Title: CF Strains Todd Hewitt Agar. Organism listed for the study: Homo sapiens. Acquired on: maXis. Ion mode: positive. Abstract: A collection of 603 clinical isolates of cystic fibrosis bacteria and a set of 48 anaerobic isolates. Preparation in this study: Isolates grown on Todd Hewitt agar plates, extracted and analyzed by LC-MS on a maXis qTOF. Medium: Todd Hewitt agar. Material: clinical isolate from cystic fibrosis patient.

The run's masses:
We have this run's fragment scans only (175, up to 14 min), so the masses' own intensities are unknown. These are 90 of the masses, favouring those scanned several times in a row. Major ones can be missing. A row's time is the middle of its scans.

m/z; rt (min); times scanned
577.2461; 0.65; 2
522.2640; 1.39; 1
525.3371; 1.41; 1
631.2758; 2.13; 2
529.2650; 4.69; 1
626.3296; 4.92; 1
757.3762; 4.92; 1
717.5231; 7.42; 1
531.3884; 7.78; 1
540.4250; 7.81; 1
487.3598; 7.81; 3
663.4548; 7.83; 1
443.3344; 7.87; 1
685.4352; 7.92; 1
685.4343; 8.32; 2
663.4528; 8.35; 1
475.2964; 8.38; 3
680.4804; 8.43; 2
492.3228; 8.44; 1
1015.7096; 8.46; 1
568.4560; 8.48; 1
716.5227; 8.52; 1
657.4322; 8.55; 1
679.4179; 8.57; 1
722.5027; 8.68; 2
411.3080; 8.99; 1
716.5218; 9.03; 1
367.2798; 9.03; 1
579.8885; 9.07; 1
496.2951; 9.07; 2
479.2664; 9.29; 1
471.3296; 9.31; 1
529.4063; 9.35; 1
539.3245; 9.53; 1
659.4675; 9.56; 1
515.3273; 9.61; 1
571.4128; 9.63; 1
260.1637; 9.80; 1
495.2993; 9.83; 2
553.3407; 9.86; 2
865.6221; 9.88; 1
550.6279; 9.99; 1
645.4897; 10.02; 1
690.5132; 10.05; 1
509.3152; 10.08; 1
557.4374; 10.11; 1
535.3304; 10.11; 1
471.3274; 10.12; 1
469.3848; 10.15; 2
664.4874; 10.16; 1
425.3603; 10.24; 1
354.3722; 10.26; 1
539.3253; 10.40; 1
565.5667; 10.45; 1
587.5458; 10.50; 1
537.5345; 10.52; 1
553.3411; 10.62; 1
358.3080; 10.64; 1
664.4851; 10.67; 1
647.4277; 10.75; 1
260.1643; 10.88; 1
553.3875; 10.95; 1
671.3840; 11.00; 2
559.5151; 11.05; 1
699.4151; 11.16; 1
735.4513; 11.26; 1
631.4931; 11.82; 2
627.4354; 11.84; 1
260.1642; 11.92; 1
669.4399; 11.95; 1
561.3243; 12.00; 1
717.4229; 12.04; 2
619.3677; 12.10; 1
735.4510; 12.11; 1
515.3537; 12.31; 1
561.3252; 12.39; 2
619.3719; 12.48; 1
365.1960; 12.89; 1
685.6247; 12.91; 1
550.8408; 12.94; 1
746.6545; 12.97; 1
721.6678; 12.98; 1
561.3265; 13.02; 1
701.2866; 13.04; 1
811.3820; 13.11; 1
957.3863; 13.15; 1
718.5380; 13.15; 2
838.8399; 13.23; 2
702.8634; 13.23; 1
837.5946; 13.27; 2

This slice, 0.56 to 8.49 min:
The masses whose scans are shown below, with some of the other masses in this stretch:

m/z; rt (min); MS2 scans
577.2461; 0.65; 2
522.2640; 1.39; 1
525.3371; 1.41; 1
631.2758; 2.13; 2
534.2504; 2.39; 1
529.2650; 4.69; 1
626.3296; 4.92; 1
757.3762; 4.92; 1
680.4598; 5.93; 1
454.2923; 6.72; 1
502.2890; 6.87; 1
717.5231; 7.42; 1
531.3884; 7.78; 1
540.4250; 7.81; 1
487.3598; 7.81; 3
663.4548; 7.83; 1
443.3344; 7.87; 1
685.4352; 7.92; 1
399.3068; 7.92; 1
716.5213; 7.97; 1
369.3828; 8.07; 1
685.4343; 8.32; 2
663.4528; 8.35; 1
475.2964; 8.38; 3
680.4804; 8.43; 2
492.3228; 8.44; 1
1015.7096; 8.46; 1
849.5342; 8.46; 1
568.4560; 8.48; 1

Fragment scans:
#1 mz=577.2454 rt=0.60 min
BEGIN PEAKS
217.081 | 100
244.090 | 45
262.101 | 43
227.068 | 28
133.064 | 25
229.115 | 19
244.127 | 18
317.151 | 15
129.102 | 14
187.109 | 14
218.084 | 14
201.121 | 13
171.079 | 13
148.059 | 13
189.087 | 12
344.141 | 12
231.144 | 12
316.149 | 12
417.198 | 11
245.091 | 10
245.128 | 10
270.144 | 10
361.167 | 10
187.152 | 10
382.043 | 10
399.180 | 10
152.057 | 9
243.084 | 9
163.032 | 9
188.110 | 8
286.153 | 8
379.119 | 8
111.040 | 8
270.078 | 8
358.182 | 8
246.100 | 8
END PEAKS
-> Likely formula C22H36N6O12 ([M+H]+, ion C22H37N6O12+). This scan alone may not settle the call. (p = 0.86).
Assigned peaks:
- 129.102 C6H13N2O+
- 133.064 C9H9O+
- 148.059 C5H10NO4+
- 152.057 C5H6N5O+
- 187.109 C8H15N2O3+
- 229.115 C5H17N4O6+
- 231.144 C9H19N4O3+
- 245.128 C14H17N2O2+
- 246.100 C16H12N3+
- 270.144 C12H20N3O4+
- 286.153 C16H20N3O2+
- 316.149 C13H22N3O6+
- 382.043 C9H12N5O12+
- 399.180 C12H27N6O9+

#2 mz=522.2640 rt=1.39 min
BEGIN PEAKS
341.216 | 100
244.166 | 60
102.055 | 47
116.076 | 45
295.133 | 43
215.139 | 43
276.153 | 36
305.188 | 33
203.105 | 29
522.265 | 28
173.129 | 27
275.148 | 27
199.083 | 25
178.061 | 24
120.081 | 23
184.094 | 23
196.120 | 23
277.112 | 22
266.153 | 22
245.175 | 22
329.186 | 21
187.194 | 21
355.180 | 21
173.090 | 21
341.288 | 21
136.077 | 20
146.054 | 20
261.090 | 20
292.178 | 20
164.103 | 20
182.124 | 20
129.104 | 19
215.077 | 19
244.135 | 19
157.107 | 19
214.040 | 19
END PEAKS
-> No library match. No formula scored well. Small ions: 120.081 C8H10N+, 102.055 C4H8NO2+.

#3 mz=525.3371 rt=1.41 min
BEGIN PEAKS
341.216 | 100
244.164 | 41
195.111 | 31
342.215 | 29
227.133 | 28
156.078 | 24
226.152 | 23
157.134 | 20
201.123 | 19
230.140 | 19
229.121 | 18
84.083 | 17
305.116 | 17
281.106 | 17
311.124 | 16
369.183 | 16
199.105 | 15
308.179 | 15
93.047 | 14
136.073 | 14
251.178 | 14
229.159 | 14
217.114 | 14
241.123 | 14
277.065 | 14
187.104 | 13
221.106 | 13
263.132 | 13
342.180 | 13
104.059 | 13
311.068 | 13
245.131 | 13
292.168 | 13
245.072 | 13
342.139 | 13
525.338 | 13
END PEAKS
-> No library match. No formula scored well. Small ions: 157.134 C8H17N2O+.

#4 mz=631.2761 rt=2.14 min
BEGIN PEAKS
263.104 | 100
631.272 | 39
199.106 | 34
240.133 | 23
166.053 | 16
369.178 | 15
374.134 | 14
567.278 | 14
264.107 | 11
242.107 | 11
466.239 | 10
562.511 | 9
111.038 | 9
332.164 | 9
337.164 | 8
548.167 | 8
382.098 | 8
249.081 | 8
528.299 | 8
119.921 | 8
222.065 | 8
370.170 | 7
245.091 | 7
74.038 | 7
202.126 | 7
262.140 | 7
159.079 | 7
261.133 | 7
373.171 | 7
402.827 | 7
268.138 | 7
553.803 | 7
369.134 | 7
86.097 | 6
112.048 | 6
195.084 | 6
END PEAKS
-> Best ion formula, uncertain: C34H39N4O8+. (p = 0.54).
Assigned peaks:
- 86.097 C5H12N+
- 159.079 C11H11O+
- 199.106 C9H15N2O3+
- 222.065 C13H8N3O+
- 240.133 C11H18N3O3+
- 245.091 C13H13N2O3+
- 249.081 C7H13N4O6+
- 262.140 C10H20N3O5+
- 268.138 C10H22NO7+
- 332.164 C22H22NO2+
- 631.272 precursor

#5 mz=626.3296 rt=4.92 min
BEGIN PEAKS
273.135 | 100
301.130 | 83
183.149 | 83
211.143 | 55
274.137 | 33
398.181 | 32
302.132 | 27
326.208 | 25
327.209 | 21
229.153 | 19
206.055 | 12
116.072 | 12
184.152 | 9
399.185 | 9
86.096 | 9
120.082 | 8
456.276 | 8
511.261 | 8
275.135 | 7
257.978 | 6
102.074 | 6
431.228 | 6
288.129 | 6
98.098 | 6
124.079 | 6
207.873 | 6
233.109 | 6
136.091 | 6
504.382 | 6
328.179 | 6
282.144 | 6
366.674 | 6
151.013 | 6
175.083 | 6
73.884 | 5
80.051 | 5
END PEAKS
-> Likely formula C31H43N7O7 ([M+H]+, ion C31H44N7O7+). (p = 0.81).
Assigned peaks:
- 86.096 C5H12N+
- 116.072 C5H10NO2+
- 175.083 C5H11N4O3+
- 183.149 C10H19N2O+
- 206.055 C9H8N3O3+
- 211.143 C11H19N2O2+
- 229.153 C11H21N2O3+
- 288.129 C10H18N5O5+
- 398.181 C20H24N5O4+
- 431.228 C22H31N4O5+
- 511.261 C26H35N6O5+

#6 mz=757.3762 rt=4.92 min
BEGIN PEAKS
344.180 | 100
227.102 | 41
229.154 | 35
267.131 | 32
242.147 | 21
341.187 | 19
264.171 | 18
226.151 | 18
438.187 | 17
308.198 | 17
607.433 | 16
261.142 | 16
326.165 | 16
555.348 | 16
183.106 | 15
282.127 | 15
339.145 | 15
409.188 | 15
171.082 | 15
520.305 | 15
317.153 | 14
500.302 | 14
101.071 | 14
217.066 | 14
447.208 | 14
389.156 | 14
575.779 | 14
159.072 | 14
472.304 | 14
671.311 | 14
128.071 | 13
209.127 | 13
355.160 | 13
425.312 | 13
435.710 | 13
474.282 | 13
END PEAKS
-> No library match. No formula scored well. Small ions: 101.071 C4H9N2O+.

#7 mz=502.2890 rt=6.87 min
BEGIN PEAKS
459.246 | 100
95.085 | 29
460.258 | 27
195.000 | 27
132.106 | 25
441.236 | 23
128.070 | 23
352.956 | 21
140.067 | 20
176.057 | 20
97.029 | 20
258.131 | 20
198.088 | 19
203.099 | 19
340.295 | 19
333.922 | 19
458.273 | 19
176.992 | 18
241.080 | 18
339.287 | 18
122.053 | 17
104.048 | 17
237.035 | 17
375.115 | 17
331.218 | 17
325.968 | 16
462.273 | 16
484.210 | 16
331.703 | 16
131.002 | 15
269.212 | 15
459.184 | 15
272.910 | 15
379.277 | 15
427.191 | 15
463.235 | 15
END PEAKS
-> Likely formula C23H46NO7P ([M+Na]+, ion C23H46NNaO7P+). (p = 0.92). Likely class: Glycerophospholipids. This scan alone may not settle the call.
Assigned peaks:
- 95.085 C7H11+
- 97.029 C5H5O2+
- 104.048 C7H6N+
- 128.070 C6H10NO2+
- 140.067 C5H11NNaO2+
- 176.992 C3H7NaO5P+
- 269.212 C16H29O3+
- 379.277 C21H40NaO4+
- 441.236 C21H39NaO6P+ loss of C2H7NO
- 459.246 C21H41NaO7P+ loss of C2H5N

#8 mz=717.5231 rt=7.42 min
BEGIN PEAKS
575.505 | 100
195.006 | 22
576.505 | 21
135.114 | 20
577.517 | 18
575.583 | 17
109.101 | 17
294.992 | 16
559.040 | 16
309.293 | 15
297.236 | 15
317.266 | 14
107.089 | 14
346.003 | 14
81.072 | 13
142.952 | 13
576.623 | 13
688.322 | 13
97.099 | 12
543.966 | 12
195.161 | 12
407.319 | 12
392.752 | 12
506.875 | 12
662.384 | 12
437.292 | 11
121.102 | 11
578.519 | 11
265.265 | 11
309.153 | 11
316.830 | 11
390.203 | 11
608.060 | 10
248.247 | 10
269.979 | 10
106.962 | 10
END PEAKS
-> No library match. No formula scored well. Precursor loses C2H8NO4P to 576.505. Small ions: 121.102 C9H13+, 109.101 C8H13+.

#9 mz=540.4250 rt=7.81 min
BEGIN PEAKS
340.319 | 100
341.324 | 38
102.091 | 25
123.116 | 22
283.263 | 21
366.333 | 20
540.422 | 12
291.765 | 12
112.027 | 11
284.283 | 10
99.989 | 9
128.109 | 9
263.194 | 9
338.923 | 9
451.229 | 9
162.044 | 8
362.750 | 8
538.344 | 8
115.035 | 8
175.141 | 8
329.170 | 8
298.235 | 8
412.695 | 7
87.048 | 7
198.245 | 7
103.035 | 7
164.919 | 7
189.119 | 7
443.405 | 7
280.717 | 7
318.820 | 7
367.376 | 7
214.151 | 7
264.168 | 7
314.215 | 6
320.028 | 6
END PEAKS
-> Best ion formula, uncertain: C31H58NO6+. (p = 0.85).
Assigned peaks:
- 102.091 C5H12NO+
- 123.116 C9H15+
- 283.263 C18H35O2+
- 298.235 C17H32NO3+
- 340.319 C21H42NO2+
- 366.333 C23H44NO2+
- 443.405 C27H55O4+ loss of C4H3NO2
- 540.422 precursor

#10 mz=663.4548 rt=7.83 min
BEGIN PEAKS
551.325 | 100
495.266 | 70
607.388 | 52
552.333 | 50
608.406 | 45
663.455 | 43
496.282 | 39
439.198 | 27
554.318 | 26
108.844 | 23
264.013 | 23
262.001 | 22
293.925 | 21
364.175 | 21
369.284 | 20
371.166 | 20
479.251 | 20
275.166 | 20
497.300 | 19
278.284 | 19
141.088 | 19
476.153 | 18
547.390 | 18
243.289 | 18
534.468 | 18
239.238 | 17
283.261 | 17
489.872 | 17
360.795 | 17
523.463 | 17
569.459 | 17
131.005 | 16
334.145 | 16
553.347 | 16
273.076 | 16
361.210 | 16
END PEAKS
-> Composition C42H64O4P+; not identified further. This scan alone may not settle the call.

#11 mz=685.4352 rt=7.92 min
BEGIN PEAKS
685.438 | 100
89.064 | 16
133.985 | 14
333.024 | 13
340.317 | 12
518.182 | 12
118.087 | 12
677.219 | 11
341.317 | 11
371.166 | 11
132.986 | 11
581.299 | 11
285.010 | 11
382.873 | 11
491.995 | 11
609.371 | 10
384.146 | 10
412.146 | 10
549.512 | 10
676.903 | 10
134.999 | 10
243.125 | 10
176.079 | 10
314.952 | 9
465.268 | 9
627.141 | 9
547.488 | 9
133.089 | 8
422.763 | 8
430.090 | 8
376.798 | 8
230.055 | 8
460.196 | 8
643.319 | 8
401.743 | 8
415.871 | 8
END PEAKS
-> Composition C42H63NaO4P+; not identified further. Another ion of the same compound would help confirm this.

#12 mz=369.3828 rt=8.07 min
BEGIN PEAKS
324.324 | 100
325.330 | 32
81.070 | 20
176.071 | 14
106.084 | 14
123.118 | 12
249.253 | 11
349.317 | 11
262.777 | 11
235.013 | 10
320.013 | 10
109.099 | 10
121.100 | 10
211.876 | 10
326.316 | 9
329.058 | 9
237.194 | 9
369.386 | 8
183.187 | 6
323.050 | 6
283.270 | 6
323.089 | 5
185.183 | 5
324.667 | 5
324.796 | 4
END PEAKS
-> Likely formula C23H48N2O ([M+H]+, ion C23H49N2O+). (p = 0.77).
Assigned peaks:
- 81.070 C6H9+
- 121.100 C9H13+
- 324.324 C21H42NO+ loss of C2H7N
- 369.386 precursor
Structure candidates for C23H48N2O [M+H]+, most likely first:
- Stearamidopropyl dimethylamine, CCCCCCCCCCCCCCCCCC(=O)NCCCN(C)C: 0.36
- N-[3-(dimethylamino)propyl]-16-methylheptadecanamide, CC(C)CCCCCCCCCCCCCCC(=O)NCCCN(C)C: 0.17
- N-[1-(dimethylamino)propan-2-yl]octadecanamide, CCCCCCCCCCCCCCCCCC(=O)NC(C)CN(C)C: 0.05
- none of these: 0.42

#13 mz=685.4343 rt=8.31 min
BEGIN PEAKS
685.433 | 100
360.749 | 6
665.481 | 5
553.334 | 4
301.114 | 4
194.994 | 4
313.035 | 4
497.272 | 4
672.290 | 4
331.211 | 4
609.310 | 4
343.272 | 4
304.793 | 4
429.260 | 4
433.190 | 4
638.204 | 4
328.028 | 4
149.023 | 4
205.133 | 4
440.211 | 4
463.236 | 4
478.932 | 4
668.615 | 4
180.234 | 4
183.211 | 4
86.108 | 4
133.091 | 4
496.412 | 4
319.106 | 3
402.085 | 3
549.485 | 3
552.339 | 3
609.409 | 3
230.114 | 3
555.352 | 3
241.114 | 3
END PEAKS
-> Composition C42H63NaO4P+; not identified further. Another ion of the same compound would help confirm this.

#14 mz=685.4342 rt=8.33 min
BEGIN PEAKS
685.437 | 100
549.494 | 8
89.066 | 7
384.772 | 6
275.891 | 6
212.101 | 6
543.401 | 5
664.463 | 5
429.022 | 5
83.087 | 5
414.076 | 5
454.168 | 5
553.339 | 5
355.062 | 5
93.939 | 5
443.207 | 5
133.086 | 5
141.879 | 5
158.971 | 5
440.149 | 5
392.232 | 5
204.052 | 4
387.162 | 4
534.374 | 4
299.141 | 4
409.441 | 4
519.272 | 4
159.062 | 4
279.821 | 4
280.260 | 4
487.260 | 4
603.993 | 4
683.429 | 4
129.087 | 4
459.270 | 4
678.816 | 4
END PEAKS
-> Composition C42H63NaO4P+; not identified further. Another ion of the same compound would help confirm this.

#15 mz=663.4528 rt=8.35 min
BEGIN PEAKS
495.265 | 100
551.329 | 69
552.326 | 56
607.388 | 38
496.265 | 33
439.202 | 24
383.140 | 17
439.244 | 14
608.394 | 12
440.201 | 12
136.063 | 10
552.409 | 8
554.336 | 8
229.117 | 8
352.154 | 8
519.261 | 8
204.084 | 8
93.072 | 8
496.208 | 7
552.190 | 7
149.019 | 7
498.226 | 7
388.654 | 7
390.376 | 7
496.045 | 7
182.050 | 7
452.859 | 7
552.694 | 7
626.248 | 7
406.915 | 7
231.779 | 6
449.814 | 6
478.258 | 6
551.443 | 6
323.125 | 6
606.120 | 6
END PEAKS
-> [M+H]+ of C42H63O4P; best candidate, uncertain: Tris(2,4-di-tert-butylphenyl)phosphate, CC(C)(C)c1ccc(OP(=O)(Oc2ccc(C(C)(C)C)cc2C(C)(C)C)Oc2ccc(C(C)(C)C)cc2C(C)(C)C)c(C(C)(C)C)c1. (p = 0.55). Likely class: Organic phosphoric acids and derivatives.
Assigned peaks:
- 383.140 C22H24O4P+
- 439.202 C26H32O4P+
- 495.265 C30H40O4P+
- 551.329 C34H48O4P+
- 607.388 C38H56O4P+ loss of C4H8
Structure candidates for C42H63O4P [M+H]+, most likely first:
- Tris(2,4-di-tert-butylphenyl)phosphate, CC(C)(C)c1ccc(OP(=O)(Oc2ccc(C(C)(C)C)cc2C(C)(C)C)Oc2ccc(C(C)(C)C)cc2C(C)(C)C)c(C(C)(C)C)c1: 0.55
- none of these: 0.45

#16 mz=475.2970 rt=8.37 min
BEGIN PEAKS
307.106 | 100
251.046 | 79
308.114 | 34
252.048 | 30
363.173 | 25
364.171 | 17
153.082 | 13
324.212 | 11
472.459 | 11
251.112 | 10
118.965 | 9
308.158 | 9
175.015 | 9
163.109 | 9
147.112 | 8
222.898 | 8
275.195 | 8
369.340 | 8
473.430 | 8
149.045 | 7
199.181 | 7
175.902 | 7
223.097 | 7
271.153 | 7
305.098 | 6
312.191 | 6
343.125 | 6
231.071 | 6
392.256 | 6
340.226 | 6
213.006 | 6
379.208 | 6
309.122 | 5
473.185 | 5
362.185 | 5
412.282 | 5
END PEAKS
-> Best ion formula, uncertain: C28H44O4P+. (p = 0.69). Likely class: Organic phosphoric acids and derivatives.
Assigned peaks:
- 175.015 C6H8O4P+
- 251.046 C12H12O4P+
- 307.106 C16H20O4P+
- 309.122 C16H22O4P+
- 363.173 C20H28O4P+
Structure candidates for C28H43O4P [M+H]+, most likely first:
- CC(C)(C)CC(C)(C)c1ccc(OP(=O)(O)Oc2ccc(C(C)(C)CC(C)(C)C)cc2)cc1: 0.31
- bis(4-tert-butylphenyl) 2-ethylhexyl phosphate, CCCCC(CC)COP(=O)(Oc1ccc(C(C)(C)C)cc1)Oc1ccc(C(C)(C)C)cc1: 0.09
- bis(2,4-ditert-butylphenyl) hydrogen phosphate, CC(C)(C)c1ccc(OP(=O)(O)Oc2ccc(C(C)(C)C)cc2C(C)(C)C)c(C(C)(C)C)c1: 0.09
- bis(4-octylphenyl) hydrogen phosphate, CCCCCCCCc1ccc(OP(=O)(O)Oc2ccc(CCCCCCCC)cc2)cc1: 0.04
- none of these: 0.47

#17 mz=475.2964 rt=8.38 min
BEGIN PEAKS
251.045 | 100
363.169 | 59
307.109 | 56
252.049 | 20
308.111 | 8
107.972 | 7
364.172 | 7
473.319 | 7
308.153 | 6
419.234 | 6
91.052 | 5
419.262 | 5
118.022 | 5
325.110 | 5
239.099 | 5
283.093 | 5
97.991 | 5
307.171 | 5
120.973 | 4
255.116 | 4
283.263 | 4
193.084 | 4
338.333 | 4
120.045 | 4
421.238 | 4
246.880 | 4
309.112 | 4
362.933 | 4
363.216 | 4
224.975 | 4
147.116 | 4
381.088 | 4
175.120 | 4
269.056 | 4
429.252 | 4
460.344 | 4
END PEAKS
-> [M+H]+ of C28H43O4P; best candidate, uncertain: bis(2,4-ditert-butylphenyl) hydrogen phosphate, CC(C)(C)c1ccc(OP(=O)(O)Oc2ccc(C(C)(C)C)cc2C(C)(C)C)c(C(C)(C)C)c1. (p = 0.67). Likely class: Organic phosphoric acids and derivatives.
Assigned peaks:
- 251.045 C12H12O4P+
- 307.109 C16H20O4P+
- 363.169 C20H28O4P+
- 419.234 C24H36O4P+ loss of C4H8
Structure candidates for C28H43O4P [M+H]+, most likely first:
- bis(2,4-ditert-butylphenyl) hydrogen phosphate, CC(C)(C)c1ccc(OP(=O)(O)Oc2ccc(C(C)(C)C)cc2C(C)(C)C)c(C(C)(C)C)c1: 0.67
- none of these: 0.33

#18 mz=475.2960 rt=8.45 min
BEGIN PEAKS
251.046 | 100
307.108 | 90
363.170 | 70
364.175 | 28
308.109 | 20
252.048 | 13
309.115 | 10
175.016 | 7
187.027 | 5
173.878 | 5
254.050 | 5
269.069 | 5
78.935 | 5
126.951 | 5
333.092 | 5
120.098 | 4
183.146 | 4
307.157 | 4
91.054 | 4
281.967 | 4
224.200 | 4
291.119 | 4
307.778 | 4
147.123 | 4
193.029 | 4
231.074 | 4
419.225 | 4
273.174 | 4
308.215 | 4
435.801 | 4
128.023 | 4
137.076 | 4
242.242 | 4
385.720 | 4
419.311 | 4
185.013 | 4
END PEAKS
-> Likely formula C28H43O4P ([M+H]+, ion C28H44O4P+). This scan alone may not settle the call. (p = 0.72).
Assigned peaks:
- 91.054 C7H7+
- 251.046 C12H12O4P+
- 307.108 C16H20O4P+
- 363.170 C20H28O4P+
Structure candidates for C28H43O4P [M+H]+, most likely first:
- bis(4-tert-butylphenyl) 2-ethylhexyl phosphate, CCCCC(CC)COP(=O)(Oc1ccc(C(C)(C)C)cc1)Oc1ccc(C(C)(C)C)cc1: 0.15
- CC(C)(C)CC(C)(C)c1ccc(OP(=O)(O)Oc2ccc(C(C)(C)CC(C)(C)C)cc2)cc1: 0.14
- none of these: 0.71

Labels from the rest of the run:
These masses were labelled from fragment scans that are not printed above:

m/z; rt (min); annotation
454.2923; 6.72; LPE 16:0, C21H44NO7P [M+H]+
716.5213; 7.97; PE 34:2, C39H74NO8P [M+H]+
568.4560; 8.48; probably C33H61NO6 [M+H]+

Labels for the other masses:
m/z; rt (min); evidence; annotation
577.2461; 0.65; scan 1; probably C22H36N6O12 [M+H]+
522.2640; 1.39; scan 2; unknown
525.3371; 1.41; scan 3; unknown
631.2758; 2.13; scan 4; tentatively C34H39N4O8+
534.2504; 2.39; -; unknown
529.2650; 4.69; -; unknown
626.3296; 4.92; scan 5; probably C31H43N7O7 [M+H]+
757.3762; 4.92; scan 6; unknown
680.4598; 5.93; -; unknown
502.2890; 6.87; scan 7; probably C23H46NO7P [M+Na]+
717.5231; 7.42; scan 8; unknown
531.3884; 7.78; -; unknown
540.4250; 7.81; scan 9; tentatively C31H58NO6+
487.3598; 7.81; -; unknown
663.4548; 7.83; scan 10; probably C42H64O4P+
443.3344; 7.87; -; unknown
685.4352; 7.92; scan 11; probably C42H63NaO4P+
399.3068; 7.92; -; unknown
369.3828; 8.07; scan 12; probably C23H48N2O [M+H]+
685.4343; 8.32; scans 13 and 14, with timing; probably [M+Na]+ of the molecule that gives 663.4528 (tentatively Tris(2,4-di-tert-butylphenyl)phosphate), usually a lab contaminant
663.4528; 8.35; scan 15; tentatively Tris(2,4-di-tert-butylphenyl)phosphate, C42H63O4P [M+H]+, usually a lab contaminant
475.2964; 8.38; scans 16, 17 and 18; tentatively bis(2,4-ditert-butylphenyl) hydrogen phosphate, C28H43O4P [M+H]+, usually a lab contaminant
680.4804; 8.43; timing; probably [M+NH4]+ of the molecule that gives 663.4528 (tentatively Tris(2,4-di-tert-butylphenyl)phosphate), usually a lab contaminant
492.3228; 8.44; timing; probably [M+NH4]+ of the molecule that gives 475.2964 (C28H43O4P), usually a lab contaminant
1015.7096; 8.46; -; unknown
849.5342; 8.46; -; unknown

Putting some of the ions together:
- At 8.35 min, 3 masses probably come from one molecule, tentatively Tris(2,4-di-tert-butylphenyl)phosphate (C42H63O4P), usually a lab contaminant: 663.4528 [M+H]+, 685.4343 [M+Na]+ and 680.4804 [M+NH4]+.
- At 8.38 min, 2 masses probably come from one molecule, tentatively bis(2,4-ditert-butylphenyl) hydrogen phosphate (C28H43O4P), usually a lab contaminant: 475.2964 [M+H]+ and 492.3228 [M+NH4]+.